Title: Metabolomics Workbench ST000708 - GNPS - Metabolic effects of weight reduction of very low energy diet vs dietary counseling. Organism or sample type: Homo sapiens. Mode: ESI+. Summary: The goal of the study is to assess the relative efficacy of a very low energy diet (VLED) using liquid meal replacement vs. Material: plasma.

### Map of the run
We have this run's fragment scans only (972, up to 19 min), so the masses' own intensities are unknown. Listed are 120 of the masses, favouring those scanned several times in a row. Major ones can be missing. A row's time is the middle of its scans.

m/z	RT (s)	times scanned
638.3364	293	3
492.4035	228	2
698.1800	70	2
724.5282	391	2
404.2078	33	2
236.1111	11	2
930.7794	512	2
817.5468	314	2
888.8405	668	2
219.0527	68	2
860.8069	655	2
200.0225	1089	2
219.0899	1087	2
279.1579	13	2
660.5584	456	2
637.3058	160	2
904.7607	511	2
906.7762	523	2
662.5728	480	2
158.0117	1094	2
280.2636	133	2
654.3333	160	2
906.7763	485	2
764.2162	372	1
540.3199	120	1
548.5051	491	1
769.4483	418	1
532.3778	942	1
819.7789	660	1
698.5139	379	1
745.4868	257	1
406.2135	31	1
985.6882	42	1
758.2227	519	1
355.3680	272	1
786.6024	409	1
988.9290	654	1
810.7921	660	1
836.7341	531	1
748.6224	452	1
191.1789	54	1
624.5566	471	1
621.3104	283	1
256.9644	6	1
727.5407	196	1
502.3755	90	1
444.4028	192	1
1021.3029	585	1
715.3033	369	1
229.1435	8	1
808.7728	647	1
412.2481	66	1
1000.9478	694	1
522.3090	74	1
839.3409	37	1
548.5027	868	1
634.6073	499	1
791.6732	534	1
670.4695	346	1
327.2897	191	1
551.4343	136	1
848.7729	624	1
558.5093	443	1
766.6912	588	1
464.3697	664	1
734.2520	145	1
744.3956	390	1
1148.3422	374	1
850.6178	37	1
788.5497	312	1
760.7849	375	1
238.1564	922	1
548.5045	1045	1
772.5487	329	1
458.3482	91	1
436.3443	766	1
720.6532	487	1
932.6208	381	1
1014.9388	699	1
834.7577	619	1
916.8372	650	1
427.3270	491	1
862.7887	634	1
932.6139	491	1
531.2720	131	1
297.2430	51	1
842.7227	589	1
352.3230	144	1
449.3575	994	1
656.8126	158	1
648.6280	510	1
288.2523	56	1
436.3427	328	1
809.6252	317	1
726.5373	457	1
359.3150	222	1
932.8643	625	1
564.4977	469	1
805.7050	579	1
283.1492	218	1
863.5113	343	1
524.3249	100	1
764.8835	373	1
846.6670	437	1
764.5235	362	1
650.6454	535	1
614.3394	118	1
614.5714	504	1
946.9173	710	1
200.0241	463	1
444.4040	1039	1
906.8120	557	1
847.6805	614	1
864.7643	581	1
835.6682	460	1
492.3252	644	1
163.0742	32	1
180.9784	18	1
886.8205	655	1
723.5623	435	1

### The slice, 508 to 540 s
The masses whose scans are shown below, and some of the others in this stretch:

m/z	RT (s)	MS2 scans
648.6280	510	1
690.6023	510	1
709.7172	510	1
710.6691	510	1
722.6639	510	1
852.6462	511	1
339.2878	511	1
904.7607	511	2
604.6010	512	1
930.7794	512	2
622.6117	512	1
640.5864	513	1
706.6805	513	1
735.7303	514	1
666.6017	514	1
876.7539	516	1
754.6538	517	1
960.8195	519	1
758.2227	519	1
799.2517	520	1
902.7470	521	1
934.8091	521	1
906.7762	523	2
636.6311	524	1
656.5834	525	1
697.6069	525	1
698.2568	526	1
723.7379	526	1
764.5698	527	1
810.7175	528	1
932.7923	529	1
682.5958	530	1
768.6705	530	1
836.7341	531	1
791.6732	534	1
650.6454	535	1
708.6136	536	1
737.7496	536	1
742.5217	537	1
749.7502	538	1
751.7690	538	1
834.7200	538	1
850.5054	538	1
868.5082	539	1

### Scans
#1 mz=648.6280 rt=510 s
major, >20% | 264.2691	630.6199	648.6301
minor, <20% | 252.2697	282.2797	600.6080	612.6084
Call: Lipid: Cer 18:1;O2/24:1 (C42H81NO3, [M+H]+). Double-bond positions are not determined.
Annotated peaks:
  264.2691 = C18H34N+
  282.2797 = C18H36NO+
  612.6084 = C42H78NO+ (loss of 2 H2O)
  630.6199 = C42H80NO2+ (loss of H2O)
  648.6301 = precursor

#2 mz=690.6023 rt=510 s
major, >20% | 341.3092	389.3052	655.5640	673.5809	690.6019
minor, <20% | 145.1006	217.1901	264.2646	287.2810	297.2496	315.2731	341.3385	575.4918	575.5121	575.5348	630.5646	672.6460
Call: Ion formula C43H80NO5+; adduct and structure open. Likely class: Glycerolipids.
Annotated peaks:
  341.3092 = C24H39N+•
  389.3052 = C25H41O3+
  655.5640 = C43H75O4+ (loss of H2O + NH3)
  673.5809 = C43H77O5+ (loss of NH3)
  690.6019 = precursor

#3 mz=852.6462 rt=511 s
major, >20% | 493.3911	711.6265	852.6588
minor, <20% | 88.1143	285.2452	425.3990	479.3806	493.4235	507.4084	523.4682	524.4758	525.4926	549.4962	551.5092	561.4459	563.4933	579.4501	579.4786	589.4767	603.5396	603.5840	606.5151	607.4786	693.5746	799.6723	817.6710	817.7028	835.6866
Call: Fragments are those of a phosphatidylethanolamine. Mass fits PE 44:4, C49H90NO8P, as [M+H]+.
Annotated peaks:
  425.3990 = C27H53O3+
  493.3911 = C30H53O5+
  493.4235 = C31H57O4+
  523.4682 = C33H63O4+
  561.4459 = C35H62O3P+
  579.4501 = C35H64O4P+
  589.4767 = C37H66O3P+
  711.6265 = C47H83O4+ (loss of C2H8NO4P)

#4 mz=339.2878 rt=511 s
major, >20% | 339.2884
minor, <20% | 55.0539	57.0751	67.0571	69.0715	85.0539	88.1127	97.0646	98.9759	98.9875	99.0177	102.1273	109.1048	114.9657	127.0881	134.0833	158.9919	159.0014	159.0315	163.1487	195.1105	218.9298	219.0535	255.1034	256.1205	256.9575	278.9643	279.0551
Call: Small ions: 163.1487 C12H19+, 102.1273 C6H16N+, 99.0177 C3H3N2O2+, 88.1127 C5H14N+, 55.0539 C4H7+.

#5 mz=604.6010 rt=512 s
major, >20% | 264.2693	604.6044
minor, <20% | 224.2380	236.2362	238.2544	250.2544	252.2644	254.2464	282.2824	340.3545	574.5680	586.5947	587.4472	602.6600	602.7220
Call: Ion formula C40H78NO2+; adduct and structure open. Likely class: Sphingolipids.
Annotated peaks:
  236.2362 = C16H30N+
  238.2544 = C16H32N+
  250.2544 = C17H32N+
  254.2464 = C16H32NO+
  264.2693 = C18H34N+
  586.5947 = C40H76NO+ (loss of H2O)
  604.6044 = precursor

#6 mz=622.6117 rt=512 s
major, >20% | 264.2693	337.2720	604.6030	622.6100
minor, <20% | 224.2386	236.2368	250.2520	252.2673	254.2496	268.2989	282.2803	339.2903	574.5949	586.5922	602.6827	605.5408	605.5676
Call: C40H80NO3+; most likely C40H79NO3 as [M+H]+. No structure assigned. Likely class: Sphingolipids.
Annotated peaks:
  236.2368 = C16H30N+
  264.2693 = C18H34N+
  268.2989 = C18H38N+
  337.2720 = C21H37O3+
  339.2903 = C21H39O3+
  586.5922 = C40H76NO+ (loss of 2 H2O)
  604.6030 = C40H78NO2+ (loss of H2O)
  622.6100 = precursor

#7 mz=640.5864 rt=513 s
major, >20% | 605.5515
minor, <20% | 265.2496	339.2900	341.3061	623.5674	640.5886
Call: C39H78NO5+; most likely C39H74O5 as [M+NH4]+. No structure assigned. Likely class: Glycerolipids.
Annotated peaks:
  339.2900 = C21H39O3+
  341.3061 = C21H41O3+
  605.5515 = C39H73O4+ (loss of H2O + NH3)
  640.5886 = precursor

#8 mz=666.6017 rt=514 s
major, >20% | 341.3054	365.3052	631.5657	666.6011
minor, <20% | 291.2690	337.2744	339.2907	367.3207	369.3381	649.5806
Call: Level 3: DG 18:0_20:2 | C41H76O5 | [M+NH4]+. Chain lengths come from the fragments; sn-positions and double-bond positions are open.
Annotated peaks:
  339.2907 = C21H39O3+
  341.3054 = C21H41O3+
  365.3052 = C23H41O3+
  367.3207 = C23H43O3+
  631.5657 = C41H75O4+ (loss of H2O + NH3)
  649.5806 = C41H77O5+ (loss of NH3)
  666.6011 = precursor

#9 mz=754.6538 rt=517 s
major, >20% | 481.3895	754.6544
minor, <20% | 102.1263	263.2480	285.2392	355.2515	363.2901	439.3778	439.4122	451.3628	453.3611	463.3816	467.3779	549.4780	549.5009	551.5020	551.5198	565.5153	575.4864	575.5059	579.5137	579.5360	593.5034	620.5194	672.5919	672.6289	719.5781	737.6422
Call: Tentative composition C45H88NO7+.
Annotated peaks:
  363.2901 = C23H39O3+
  439.3778 = C27H51O4+
  439.4122 = C28H55O3+
  451.3628 = C24H51O7+
  481.3895 = C29H53O5+
  549.4780 = C34H63NO4+•
  551.5020 = C35H67O4+
  565.5153 = C36H69O4+ (loss of C9H19NO3)
  575.4864 = C33H67O7+ (loss of C12H21N)
  579.5360 = C37H71O4+ (loss of C8H17NO3)
  593.5034 = C36H67NO5+•
  672.5919 = C43H78NO4+
  672.6289 = C44H82NO3+
  754.6544 = precursor

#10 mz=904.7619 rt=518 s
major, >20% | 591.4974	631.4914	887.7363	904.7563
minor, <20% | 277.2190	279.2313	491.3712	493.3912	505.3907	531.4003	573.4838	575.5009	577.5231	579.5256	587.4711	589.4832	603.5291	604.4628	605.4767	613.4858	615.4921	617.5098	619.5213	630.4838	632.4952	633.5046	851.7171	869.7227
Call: Tentative composition C55H102NO8+.
Annotated peaks:
  573.4838 = C37H65O4+
  575.5009 = C37H67O4+
  589.4832 = C37H65O5+
  591.4974 = C37H67O5+
  605.4767 = C37H65O6+
  617.5098 = C39H69O5+
  631.4914 = C39H67O6+
  633.5046 = C39H69O6+
  851.7171 = C55H95O6+ (loss of 2 H2O + NH3)
  869.7227 = C55H97O7+ (loss of H2O + NH3)
  887.7363 = C55H99O8+ (loss of NH3)
  904.7563 = precursor

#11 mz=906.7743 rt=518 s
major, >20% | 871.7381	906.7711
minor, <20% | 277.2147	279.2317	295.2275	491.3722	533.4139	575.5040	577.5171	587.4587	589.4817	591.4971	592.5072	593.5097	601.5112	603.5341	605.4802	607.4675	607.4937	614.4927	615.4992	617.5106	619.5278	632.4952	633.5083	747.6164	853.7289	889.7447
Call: Tentative composition C55H104NO8+.
Annotated peaks:
  277.2147 = C18H29O2+
  279.2317 = C18H31O2+
  491.3722 = C30H51O5+
  575.5040 = C37H67O4+
  577.5171 = C37H69O4+
  589.4817 = C37H65O5+
  591.4971 = C37H67O5+
  592.5072 = C37H68O5+•
  593.5097 = C37H69O5+
  607.4937 = C37H67O6+
  617.5106 = C39H69O5+
  619.5278 = C39H71O5+
  633.5083 = C39H69O6+
  747.6164 = C46H83O7+ (loss of C9H21NO)
  853.7289 = C55H97O6+ (loss of 2 H2O + NH3)
  871.7381 = C55H99O7+ (loss of H2O + NH3)
  889.7447 = C55H101O8+ (loss of NH3)
  906.7711 = precursor

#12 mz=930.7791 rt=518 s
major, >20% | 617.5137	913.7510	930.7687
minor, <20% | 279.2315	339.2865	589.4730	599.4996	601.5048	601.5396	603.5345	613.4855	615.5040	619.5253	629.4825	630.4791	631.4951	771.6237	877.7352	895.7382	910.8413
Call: Tentative composition C57H104NO8+.
Annotated peaks:
  279.2315 = C18H31O2+
  601.5048 = C35H69O7+
  603.5345 = C39H71O4+
  613.4855 = C39H65O5+
  617.5137 = C39H69O5+
  631.4951 = C39H67O6+
  895.7382 = C57H99O7+ (loss of H2O + NH3)
  913.7510 = C57H101O8+ (loss of NH3)
  930.7687 = precursor

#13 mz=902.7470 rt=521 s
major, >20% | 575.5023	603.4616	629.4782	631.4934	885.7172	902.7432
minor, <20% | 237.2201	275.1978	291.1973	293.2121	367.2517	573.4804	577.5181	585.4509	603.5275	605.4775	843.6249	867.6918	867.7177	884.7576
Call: Ion formula C55H100NO8+; adduct and structure open. Likely class: Glycerolipids.
Annotated peaks:
  293.2121 = C18H29O3+
  575.5023 = C37H67O4+
  577.5181 = C37H69O4+
  603.4616 = C37H63O6+
  605.4775 = C37H65O6+
  629.4782 = C39H65O6+
  631.4934 = C39H67O6+
  885.7172 = C55H97O8+ (loss of NH3)
  902.7432 = precursor

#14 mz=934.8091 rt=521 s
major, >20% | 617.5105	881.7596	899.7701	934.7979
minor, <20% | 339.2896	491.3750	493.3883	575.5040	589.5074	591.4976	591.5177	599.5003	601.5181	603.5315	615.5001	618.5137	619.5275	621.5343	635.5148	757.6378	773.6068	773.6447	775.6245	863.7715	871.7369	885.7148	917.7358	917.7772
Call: C57H108NO8+; most likely C57H104O8 as [M+NH4]+. No structure assigned.
Annotated peaks:
  339.2896 = C21H39O3+
  493.3883 = C30H53O5+
  575.5040 = C37H67O4+
  591.4976 = C37H67O5+
  601.5181 = C39H69O4+
  603.5315 = C39H71O4+
  617.5105 = C39H69O5+
  619.5275 = C39H71O5+
  871.7369 = C55H99O7+
  881.7596 = C57H101O6+ (loss of 2 H2O + NH3)
  899.7701 = C57H103O7+ (loss of H2O + NH3)
  917.7772 = C57H105O8+ (loss of NH3)
  934.7979 = precursor

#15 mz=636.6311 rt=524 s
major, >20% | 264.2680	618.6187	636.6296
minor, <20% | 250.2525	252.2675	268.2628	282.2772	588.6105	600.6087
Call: Level 3: Cer 18:1;O2/23:0 | C41H81NO3 | [M+H]+. Double-bond positions are not determined.
Annotated peaks:
  250.2525 = C17H32N+
  264.2680 = C18H34N+
  282.2772 = C18H36NO+
  600.6087 = C41H78NO+ (loss of 2 H2O)
  618.6187 = C41H80NO2+ (loss of H2O)
  636.6296 = precursor

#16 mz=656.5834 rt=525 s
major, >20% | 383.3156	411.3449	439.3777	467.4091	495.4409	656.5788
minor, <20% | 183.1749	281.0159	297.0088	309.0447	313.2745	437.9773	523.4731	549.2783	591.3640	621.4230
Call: triacylglycerol; TG 36:0; C39H74O6; [M+NH4]+.
Annotated peaks:
  183.1749 = C12H23O+
  383.3156 = C23H43O4+
  411.3449 = C25H47O4+
  439.3777 = C27H51O4+
  467.4091 = C29H55O4+ (loss of C10H23NO2)
  495.4409 = C31H59O4+ (loss of C8H19NO2)
  523.4731 = C33H63O4+ (loss of C6H15NO2)
  656.5788 = precursor

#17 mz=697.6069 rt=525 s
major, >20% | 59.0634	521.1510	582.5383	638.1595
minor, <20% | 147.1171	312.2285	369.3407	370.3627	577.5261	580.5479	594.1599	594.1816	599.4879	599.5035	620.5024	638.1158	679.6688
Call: Tentative composition C41H81N2O6+. This ion alone may not settle the call.

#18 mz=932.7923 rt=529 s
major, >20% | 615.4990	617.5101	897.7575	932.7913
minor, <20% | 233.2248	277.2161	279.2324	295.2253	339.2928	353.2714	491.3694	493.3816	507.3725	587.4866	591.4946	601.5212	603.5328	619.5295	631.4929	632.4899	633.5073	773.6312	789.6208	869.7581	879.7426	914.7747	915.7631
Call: Tentative composition C57H106NO8+.
Annotated peaks:
  279.2324 = C18H31O2+
  601.5212 = C39H69O4+
  603.5328 = C39H71O4+
  615.4990 = C39H67O5+
  617.5101 = C39H69O5+
  619.5295 = C39H71O5+
  631.4929 = C39H67O6+
  632.4899 = C38H66NO6+
  633.5073 = C39H69O6+
  773.6312 = C48H85O7+ (loss of C9H21NO)
  879.7426 = C57H99O6+ (loss of 2 H2O + NH3)
  897.7575 = C57H101O7+ (loss of H2O + NH3)
  915.7631 = C57H103O8+ (loss of NH3)
  932.7913 = precursor

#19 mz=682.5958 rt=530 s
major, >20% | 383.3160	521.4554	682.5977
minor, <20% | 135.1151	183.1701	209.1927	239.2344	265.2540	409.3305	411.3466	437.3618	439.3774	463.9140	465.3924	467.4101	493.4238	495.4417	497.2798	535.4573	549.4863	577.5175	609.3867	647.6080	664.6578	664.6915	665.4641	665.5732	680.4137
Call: [M+NH4]+ of TG 38:1, C41H76O6 (rule-based lipid annotation).
Annotated peaks:
  265.2540 = C18H33O+
  383.3160 = C23H43O4+
  409.3305 = C25H45O4+
  411.3466 = C25H47O4+
  437.3618 = C27H49O4+
  439.3774 = C27H51O4+
  465.3924 = C29H53O4+
  467.4101 = C29H55O4+
  493.4238 = C31H57O4+ (loss of C10H23NO2)
  495.4417 = C31H59O4+ (loss of C10H21NO2)
  521.4554 = C33H61O4+ (loss of C8H19NO2)
  549.4863 = C35H65O4+ (loss of C6H15NO2)
  577.5175 = C37H69O4+ (loss of C4H11NO2)
  665.5732 = C41H77O6+ (loss of NH3)
  682.5977 = precursor

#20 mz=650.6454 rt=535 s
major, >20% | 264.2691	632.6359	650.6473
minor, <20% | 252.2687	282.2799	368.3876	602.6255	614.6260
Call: Fragments are those of a ceramide. Mass fits Cer 18:1;O2/24:0, C42H83NO3, as [M+H]+.
Annotated peaks:
  252.2687 = C17H34N+
  264.2691 = C18H34N+
  282.2799 = C18H36NO+
  602.6255 = C41H80NO+ (loss of CH4O2)
  614.6260 = C42H80NO+ (loss of 2 H2O)
  632.6359 = C42H82NO2+ (loss of H2O)
  650.6473 = precursor

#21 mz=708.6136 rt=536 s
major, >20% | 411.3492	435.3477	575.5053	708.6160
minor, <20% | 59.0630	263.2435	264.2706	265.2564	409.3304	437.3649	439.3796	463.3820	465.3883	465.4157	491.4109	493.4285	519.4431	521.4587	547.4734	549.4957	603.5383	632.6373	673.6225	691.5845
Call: Ion formula C43H82NO6+; adduct and structure open. Likely class: Glycerolipids.
Annotated peaks:
  409.3304 = C25H45O4+
  411.3492 = C25H47O4+
  435.3477 = C27H47O4+
  437.3649 = C27H49O4+
  491.4109 = C31H55O4+
  493.4285 = C31H57O4+
  519.4431 = C33H59O4+ (loss of C10H23NO2)
  521.4587 = C33H61O4+ (loss of C10H21NO2)
  547.4734 = C35H63O4+ (loss of C8H19NO2)
  575.5053 = C37H67O4+ (loss of C6H15NO2)
  708.6160 = precursor

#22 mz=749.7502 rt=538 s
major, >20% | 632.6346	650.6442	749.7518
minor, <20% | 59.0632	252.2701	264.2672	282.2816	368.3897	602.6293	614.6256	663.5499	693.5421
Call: Lipid Cer 48:2;O2 (C48H93NO3, [M+NH4]+); chains and positions are not fixed.
Annotated peaks:
  264.2672 = C18H34N+
  632.6346 = C42H82NO2+ (loss of C6H15NO)
  650.6442 = C42H84NO3+ (loss of C6H13N)
  749.7518 = precursor

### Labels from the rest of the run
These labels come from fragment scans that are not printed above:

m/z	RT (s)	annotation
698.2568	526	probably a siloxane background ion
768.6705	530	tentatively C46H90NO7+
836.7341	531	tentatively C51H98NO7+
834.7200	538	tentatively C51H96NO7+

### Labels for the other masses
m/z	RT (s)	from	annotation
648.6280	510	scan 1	Cer 18:1;O2/24:1, C42H81NO3 [M+H]+
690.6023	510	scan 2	C43H80NO5+
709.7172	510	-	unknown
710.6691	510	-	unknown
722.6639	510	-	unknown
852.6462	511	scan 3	PE 44:4, C49H90NO8P [M+H]+
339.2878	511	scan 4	unknown
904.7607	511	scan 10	tentatively C55H102NO8+
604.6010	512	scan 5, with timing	probably [M+H-H2O]+ of the molecule that gives 622.6117 (C40H79NO3)
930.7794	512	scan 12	tentatively C57H104NO8+
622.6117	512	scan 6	probably C40H79NO3 [M+H]+
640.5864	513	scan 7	probably C39H74O5 [M+NH4]+
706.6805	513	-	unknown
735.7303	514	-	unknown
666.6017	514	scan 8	DG 18:0_20:2, C41H76O5 [M+NH4]+
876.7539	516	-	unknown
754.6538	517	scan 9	tentatively C45H88NO7+
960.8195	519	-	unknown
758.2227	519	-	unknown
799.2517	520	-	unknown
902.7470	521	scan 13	C55H100NO8+
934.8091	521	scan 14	probably C57H104O8 [M+NH4]+
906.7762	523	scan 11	tentatively C55H104NO8+
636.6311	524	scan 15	Cer 18:1;O2/23:0, C41H81NO3 [M+H]+
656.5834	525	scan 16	TG 36:0, C39H74O6 [M+NH4]+
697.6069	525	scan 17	tentatively C41H81N2O6+
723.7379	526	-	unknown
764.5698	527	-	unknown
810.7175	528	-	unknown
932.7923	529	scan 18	tentatively C57H106NO8+
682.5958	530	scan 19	TG 38:1, C41H76O6 [M+NH4]+
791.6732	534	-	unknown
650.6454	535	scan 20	Cer 18:1;O2/24:0, C42H83NO3 [M+H]+
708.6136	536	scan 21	C43H82NO6+
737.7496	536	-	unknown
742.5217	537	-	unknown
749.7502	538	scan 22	Cer 48:2;O2, C48H93NO3 [M+NH4]+
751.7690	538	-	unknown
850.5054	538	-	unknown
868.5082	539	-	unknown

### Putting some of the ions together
- At 512 s, 2 masses probably come from one molecule, C40H79NO3: 622.6117 [M+H]+ and 604.6010 [M+H-H2O]+.